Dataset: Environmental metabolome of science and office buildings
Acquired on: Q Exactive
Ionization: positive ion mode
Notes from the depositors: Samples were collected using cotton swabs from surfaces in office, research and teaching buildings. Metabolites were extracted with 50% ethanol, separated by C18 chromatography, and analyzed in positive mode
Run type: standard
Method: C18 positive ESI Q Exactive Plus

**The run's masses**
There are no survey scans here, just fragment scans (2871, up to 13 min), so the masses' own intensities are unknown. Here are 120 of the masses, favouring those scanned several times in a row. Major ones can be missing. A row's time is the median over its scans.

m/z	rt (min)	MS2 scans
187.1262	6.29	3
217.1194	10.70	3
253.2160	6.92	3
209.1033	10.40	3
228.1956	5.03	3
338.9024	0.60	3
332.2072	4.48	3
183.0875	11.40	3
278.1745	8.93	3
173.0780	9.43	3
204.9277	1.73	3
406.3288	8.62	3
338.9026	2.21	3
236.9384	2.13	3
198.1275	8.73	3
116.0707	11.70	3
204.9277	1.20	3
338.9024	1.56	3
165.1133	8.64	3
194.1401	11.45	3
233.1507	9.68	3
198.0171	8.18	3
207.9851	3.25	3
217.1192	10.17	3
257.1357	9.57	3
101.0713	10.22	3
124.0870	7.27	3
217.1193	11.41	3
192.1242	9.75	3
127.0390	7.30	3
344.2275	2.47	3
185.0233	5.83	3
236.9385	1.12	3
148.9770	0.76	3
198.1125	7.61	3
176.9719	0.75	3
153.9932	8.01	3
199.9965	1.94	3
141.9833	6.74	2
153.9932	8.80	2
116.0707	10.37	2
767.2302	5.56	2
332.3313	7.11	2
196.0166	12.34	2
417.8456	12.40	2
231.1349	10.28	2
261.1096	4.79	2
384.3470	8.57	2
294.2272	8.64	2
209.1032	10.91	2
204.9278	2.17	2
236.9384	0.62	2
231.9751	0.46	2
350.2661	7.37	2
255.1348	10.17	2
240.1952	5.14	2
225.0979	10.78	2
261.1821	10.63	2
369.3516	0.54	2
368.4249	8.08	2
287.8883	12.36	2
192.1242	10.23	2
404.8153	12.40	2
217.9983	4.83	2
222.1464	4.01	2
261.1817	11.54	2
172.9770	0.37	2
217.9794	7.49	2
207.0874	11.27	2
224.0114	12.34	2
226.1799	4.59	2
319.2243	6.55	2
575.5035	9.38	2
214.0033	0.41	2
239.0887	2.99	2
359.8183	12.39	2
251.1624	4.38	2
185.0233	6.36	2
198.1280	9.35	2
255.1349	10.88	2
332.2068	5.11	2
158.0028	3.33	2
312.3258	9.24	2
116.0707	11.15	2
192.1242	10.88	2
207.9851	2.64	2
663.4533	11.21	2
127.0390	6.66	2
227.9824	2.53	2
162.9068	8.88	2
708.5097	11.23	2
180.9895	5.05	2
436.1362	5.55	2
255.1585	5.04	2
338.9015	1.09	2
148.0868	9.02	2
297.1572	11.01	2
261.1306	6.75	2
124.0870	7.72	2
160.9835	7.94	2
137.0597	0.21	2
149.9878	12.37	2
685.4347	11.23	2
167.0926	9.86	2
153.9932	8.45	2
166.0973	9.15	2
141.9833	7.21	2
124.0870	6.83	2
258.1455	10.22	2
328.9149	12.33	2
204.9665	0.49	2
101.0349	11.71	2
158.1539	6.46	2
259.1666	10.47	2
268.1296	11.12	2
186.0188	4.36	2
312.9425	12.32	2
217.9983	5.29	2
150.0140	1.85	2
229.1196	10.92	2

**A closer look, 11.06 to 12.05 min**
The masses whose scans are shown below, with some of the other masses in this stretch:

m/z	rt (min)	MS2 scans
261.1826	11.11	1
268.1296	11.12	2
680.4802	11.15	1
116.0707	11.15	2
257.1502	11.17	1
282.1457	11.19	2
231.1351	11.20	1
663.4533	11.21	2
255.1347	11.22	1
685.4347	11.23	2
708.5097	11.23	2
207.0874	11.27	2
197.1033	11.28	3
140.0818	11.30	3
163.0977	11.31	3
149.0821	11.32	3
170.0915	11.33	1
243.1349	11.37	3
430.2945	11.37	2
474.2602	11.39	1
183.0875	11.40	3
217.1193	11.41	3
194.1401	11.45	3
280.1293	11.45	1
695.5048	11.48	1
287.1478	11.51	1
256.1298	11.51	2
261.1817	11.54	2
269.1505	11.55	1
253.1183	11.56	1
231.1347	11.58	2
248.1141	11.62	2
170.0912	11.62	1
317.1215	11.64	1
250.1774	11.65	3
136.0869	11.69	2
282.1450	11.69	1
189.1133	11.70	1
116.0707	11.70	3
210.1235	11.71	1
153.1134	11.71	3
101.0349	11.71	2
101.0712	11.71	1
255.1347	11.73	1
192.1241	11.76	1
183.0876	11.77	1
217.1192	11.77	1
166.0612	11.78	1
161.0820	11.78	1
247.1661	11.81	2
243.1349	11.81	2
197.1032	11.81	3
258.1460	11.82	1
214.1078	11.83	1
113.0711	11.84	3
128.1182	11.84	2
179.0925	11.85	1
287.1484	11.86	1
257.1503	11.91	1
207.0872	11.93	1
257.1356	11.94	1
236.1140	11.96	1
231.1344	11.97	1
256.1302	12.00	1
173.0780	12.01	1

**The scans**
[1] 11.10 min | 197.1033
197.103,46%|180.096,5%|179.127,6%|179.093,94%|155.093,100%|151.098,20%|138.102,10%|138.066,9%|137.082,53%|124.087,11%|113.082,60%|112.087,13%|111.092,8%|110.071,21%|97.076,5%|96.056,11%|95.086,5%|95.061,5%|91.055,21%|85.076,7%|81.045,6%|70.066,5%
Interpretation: Peaks explained: 179.093 C8H11N4O+, 155.093 C6H11N4O+, 113.082 C4H9N4+. Likely formula C8H12N4O2 ([M+H]+, ion C8H13N4O2+).

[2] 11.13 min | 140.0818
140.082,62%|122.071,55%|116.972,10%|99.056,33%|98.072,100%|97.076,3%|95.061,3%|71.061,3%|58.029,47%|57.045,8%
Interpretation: Fragment formulas: 122.071 C6H8N3+, 98.072 C4H8N3+. Ion formula C6H10N3O+; adduct and structure open.

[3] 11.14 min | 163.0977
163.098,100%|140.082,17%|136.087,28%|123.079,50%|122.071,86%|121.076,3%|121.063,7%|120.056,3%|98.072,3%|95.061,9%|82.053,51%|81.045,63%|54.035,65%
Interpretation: Assigned product ions: 122.071 C6H8N3+, 54.035 C3H4N+. Ion formula C8H11N4+; adduct and structure open.

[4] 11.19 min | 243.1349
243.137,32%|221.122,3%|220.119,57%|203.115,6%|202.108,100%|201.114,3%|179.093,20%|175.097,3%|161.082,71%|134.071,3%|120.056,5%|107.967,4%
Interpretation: Ion formula C12H15N6+; adduct and structure open. Another ion of the same compound would help confirm this.

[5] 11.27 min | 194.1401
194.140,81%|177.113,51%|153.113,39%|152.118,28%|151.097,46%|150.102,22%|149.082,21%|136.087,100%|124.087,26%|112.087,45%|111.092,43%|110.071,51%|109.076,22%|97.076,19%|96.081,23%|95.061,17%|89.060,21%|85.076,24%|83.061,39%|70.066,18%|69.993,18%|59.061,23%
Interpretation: Fragment formulas: 136.087 C7H10N3+, 110.071 C5H8N3+. Ion formula C9H16N5+; adduct and structure open.

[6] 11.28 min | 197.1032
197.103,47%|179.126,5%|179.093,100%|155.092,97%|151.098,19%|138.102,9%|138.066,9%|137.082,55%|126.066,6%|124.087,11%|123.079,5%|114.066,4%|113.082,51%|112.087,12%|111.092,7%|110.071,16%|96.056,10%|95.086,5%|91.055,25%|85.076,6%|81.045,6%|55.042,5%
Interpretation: Likely formula C8H12N4O2 ([M+H]+, ion C8H13N4O2+).

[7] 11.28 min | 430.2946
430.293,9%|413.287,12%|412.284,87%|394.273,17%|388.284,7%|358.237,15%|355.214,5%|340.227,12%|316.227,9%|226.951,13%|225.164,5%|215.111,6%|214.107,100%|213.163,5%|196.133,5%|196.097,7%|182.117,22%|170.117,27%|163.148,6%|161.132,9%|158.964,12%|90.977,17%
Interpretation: The precursor loses H2O (water) to 412.284. Level 2: C26H39NO4 | [M+H]+ | C(C)C(C)c1c(O)c(C(=O)C2C3C(C)CC(C)CC3C=CC2C2(C)OC2C)c(O)n1C

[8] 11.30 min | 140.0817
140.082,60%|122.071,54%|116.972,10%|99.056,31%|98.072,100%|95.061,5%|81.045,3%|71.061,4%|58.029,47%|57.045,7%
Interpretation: Assigned ions: 122.071 C6H8N3+, 98.072 C4H8N3+. Ion formula C6H10N3O+; adduct and structure open.

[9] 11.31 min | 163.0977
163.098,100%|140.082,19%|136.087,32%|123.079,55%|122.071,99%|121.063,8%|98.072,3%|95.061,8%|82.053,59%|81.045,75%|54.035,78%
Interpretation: Fragments: 122.071 C6H8N3+, 81.045 C4H5N2+, 54.035 C3H4N+. Ion formula C8H11N4+; adduct and structure open.

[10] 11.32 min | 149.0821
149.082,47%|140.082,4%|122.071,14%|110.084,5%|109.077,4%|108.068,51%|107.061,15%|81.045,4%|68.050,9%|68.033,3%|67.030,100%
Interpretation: Assigned product ions: 122.071 C6H8N3+, 107.061 C6H7N2+, 68.050 C4H6N+, 67.030 C3H3N2+. Ion formula C7H9N4+; adduct and structure open.

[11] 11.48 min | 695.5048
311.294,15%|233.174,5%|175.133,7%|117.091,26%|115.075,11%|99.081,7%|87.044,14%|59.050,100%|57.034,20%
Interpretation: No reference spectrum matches. Candidate ion formulas, none certain: C47H67O4+, score 0.18. Small ions: 117.091 C6H13O2+, 115.075 C6H11O2+, 87.044 C4H7O2+, 59.050 C3H7O+, 57.034 C3H5O+.

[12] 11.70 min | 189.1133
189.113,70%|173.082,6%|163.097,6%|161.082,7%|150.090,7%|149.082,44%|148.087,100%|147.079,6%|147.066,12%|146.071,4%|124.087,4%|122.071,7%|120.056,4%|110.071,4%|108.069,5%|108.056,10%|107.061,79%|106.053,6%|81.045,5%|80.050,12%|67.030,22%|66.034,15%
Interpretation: Assigned product ions: 149.082 C7H9N4+, 148.087 C8H10N3+, 107.061 C6H7N2+. Ion formula C10H13N4+; adduct and structure open.

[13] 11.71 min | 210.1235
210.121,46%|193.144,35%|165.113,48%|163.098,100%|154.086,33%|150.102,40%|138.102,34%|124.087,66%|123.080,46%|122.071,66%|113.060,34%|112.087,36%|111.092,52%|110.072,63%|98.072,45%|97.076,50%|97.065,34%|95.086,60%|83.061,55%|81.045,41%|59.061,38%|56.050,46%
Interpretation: Ion formula probably C10H16N3O2+.

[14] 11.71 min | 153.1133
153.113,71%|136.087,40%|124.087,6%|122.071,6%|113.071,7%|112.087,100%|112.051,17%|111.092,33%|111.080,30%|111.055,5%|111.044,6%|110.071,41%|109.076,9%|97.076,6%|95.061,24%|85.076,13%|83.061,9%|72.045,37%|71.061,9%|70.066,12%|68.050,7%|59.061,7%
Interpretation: Fragment formulas: 136.087 C7H10N3+, 112.087 C5H10N3+, 111.092 C6H11N2+, 110.071 C5H8N3+, 95.061 C5H7N2+, 85.076 C4H9N2+. Ion formula C7H13N4+; adduct and structure open.

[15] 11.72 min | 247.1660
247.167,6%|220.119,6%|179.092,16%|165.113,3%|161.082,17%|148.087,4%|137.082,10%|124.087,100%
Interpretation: Assigned ions: 161.082 C8H9N4+, 124.087 C6H10N3+. Ion formula C12H19N6+; adduct and structure open.

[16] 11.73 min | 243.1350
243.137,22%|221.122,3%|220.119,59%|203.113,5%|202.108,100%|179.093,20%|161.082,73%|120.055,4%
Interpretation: Ion formula C12H15N6+; adduct and structure open. Another ion of the same compound would help confirm this.

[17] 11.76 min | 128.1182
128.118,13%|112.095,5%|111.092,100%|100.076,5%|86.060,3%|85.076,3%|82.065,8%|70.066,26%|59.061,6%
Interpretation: Assigned ions: 111.092 C6H11N2+, 82.065 C5H8N+, 70.066 C4H8N+, 59.061 C2H7N2+. Ion formula C6H14N3+; adduct and structure open.
Candidates for C6H13N3 [M+H]+, with the chance of each:
- (2-methyl-1,4,5,6-tetrahydropyrimidin-6-yl)methanamine, CC1=NCCC(CN)N1 (0.12)
- 3-(3-aminopropylamino)propanenitrile, N#CCCNCCCN (0.06)
- something else (0.82)

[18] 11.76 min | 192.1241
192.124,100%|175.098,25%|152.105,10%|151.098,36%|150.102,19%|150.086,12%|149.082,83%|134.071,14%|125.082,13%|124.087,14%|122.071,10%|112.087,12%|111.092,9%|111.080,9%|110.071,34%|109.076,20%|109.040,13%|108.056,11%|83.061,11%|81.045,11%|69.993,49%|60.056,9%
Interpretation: Assigned product ions: 175.098 C9H11N4+, 151.098 C7H11N4+, 149.082 C7H9N4+, 110.071 C5H8N3+. Ion formula C9H14N5+; adduct and structure open.

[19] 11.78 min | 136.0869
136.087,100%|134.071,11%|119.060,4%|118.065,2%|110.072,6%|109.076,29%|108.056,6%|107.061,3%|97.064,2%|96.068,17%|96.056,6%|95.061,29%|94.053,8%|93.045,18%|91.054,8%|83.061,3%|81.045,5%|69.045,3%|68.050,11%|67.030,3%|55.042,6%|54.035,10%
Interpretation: Assigned product ions: 110.072 C5H8N3+, 109.076 C6H9N2+, 95.061 C5H7N2+, 93.045 C5H5N2+, 68.050 C4H6N+, 54.035 C3H4N+. Ion formula C7H10N3+; adduct and structure open.

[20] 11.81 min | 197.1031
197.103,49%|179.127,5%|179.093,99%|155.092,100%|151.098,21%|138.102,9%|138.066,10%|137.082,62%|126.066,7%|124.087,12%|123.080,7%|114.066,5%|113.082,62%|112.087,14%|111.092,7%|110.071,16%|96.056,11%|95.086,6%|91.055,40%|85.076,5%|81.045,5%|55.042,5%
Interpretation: Assigned ions: 179.093 C8H11N4O+, 155.092 C6H11N4O+, 113.082 C4H9N4+. Likely formula C8H12N4O2 ([M+H]+, ion C8H13N4O2+).

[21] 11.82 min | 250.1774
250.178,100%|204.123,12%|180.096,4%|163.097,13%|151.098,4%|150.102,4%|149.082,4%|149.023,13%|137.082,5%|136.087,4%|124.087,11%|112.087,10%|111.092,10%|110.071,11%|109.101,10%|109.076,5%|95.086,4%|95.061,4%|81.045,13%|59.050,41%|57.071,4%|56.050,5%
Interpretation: Ion formula C13H25NNaO2+; adduct and structure open. Another ion of the same compound would help confirm this.

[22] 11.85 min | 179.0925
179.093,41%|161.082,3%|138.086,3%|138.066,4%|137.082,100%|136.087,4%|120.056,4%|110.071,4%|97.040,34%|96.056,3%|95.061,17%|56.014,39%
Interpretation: Assigned ions: 137.082 C6H9N4+, 97.040 C4H5N2O+, 95.061 C5H7N2+, 56.014 C2H2NO+. Ion formula probably C8H11N4O+.

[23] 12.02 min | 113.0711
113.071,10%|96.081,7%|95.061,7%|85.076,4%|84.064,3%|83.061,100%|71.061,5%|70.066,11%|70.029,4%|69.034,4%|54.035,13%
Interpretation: Assigned ions: 95.061 C5H7N2+, 83.061 C4H7N2+, 71.061 C3H7N2+, 70.066 C4H8N+, 54.035 C3H4N+. Likely formula C5H8N2O ([M+H]+, ion C5H9N2O+).

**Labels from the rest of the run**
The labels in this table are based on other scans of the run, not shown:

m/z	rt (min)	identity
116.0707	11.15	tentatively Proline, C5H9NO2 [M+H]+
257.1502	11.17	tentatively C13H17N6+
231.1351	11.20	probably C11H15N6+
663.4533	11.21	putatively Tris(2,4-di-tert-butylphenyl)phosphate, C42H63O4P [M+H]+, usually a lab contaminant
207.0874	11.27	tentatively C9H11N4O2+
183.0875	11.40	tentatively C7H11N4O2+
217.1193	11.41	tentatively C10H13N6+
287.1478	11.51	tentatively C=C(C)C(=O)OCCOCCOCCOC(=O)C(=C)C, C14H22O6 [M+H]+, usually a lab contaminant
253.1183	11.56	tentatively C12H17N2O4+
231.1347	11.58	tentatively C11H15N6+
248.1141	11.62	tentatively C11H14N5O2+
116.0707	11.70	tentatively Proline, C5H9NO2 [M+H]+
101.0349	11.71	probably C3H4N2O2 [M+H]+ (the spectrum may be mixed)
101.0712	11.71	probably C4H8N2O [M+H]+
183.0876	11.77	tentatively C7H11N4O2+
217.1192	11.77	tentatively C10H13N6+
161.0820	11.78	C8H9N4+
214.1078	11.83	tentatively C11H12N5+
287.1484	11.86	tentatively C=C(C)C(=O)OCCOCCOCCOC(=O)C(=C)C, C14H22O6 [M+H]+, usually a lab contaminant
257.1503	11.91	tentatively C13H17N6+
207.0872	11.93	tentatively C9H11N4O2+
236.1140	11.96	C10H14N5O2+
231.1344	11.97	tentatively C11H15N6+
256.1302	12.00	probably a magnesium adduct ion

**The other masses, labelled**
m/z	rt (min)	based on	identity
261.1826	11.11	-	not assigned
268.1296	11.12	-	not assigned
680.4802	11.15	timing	probably [M+NH4]+ of the molecule that gives 663.4533 (putatively Tris(2,4-di-tert-butylphenyl)phosphate), usually a lab contaminant
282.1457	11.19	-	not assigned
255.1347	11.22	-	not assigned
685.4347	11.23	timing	probably [M+Na]+ of the molecule that gives 663.4533 (putatively Tris(2,4-di-tert-butylphenyl)phosphate), usually a lab contaminant
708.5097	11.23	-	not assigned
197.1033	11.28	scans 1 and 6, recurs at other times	probably C8H12N4O2 [M+H]+ (perhaps background, or a peak's tail)
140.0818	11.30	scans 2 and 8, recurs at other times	C6H10N3O+ (perhaps background, or a peak's tail)
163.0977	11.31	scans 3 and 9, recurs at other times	C8H11N4+ (perhaps background, or a peak's tail)
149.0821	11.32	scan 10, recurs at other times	C7H9N4+ (perhaps background, or a peak's tail)
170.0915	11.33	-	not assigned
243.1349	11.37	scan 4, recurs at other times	probably C12H15N6+ (perhaps background, or a peak's tail)
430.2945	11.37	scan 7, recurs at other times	putatively CCC(C)c1c(O)c(C(=O)C2C3C(C)CC(C)CC3C=CC2C2(C)OC2C)c(O)n1C, C26H39NO4 [M+H]+ (perhaps background, or a peak's tail)
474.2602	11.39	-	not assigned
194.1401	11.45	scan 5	C9H16N5+
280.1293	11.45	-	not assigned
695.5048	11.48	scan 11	not assigned
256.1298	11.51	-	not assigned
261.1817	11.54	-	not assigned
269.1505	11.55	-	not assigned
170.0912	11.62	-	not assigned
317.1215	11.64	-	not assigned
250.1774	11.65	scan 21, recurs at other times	probably C13H25NNaO2+ (perhaps background, or a peak's tail)
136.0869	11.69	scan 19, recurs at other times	C7H10N3+ (perhaps background, or a peak's tail)
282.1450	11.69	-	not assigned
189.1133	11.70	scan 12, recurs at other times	C10H13N4+ (perhaps background, or a peak's tail)
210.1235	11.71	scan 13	tentatively C10H16N3O2+
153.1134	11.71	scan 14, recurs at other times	C7H13N4+ (perhaps background, or a peak's tail)
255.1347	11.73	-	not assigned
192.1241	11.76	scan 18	C9H14N5+
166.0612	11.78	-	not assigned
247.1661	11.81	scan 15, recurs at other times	C12H19N6+ (perhaps background, or a peak's tail)
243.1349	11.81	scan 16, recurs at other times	probably C12H15N6+ (perhaps background, or a peak's tail)
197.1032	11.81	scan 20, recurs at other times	probably C8H12N4O2 [M+H]+ (perhaps background, or a peak's tail)
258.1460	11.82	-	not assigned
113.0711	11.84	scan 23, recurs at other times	probably C5H8N2O [M+H]+ (perhaps background, or a peak's tail)
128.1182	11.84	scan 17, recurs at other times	C6H14N3+ (perhaps background, or a peak's tail)
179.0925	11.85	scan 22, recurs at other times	tentatively C8H11N4O+ (perhaps background, or a peak's tail)
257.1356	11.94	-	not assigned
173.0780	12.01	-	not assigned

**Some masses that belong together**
- At 11.21 min, 3 masses probably come from one molecule, putatively Tris(2,4-di-tert-butylphenyl)phosphate (C42H63O4P), usually a lab contaminant: 663.4533 [M+H]+, 685.4347 [M+Na]+ and 680.4802 [M+NH4]+.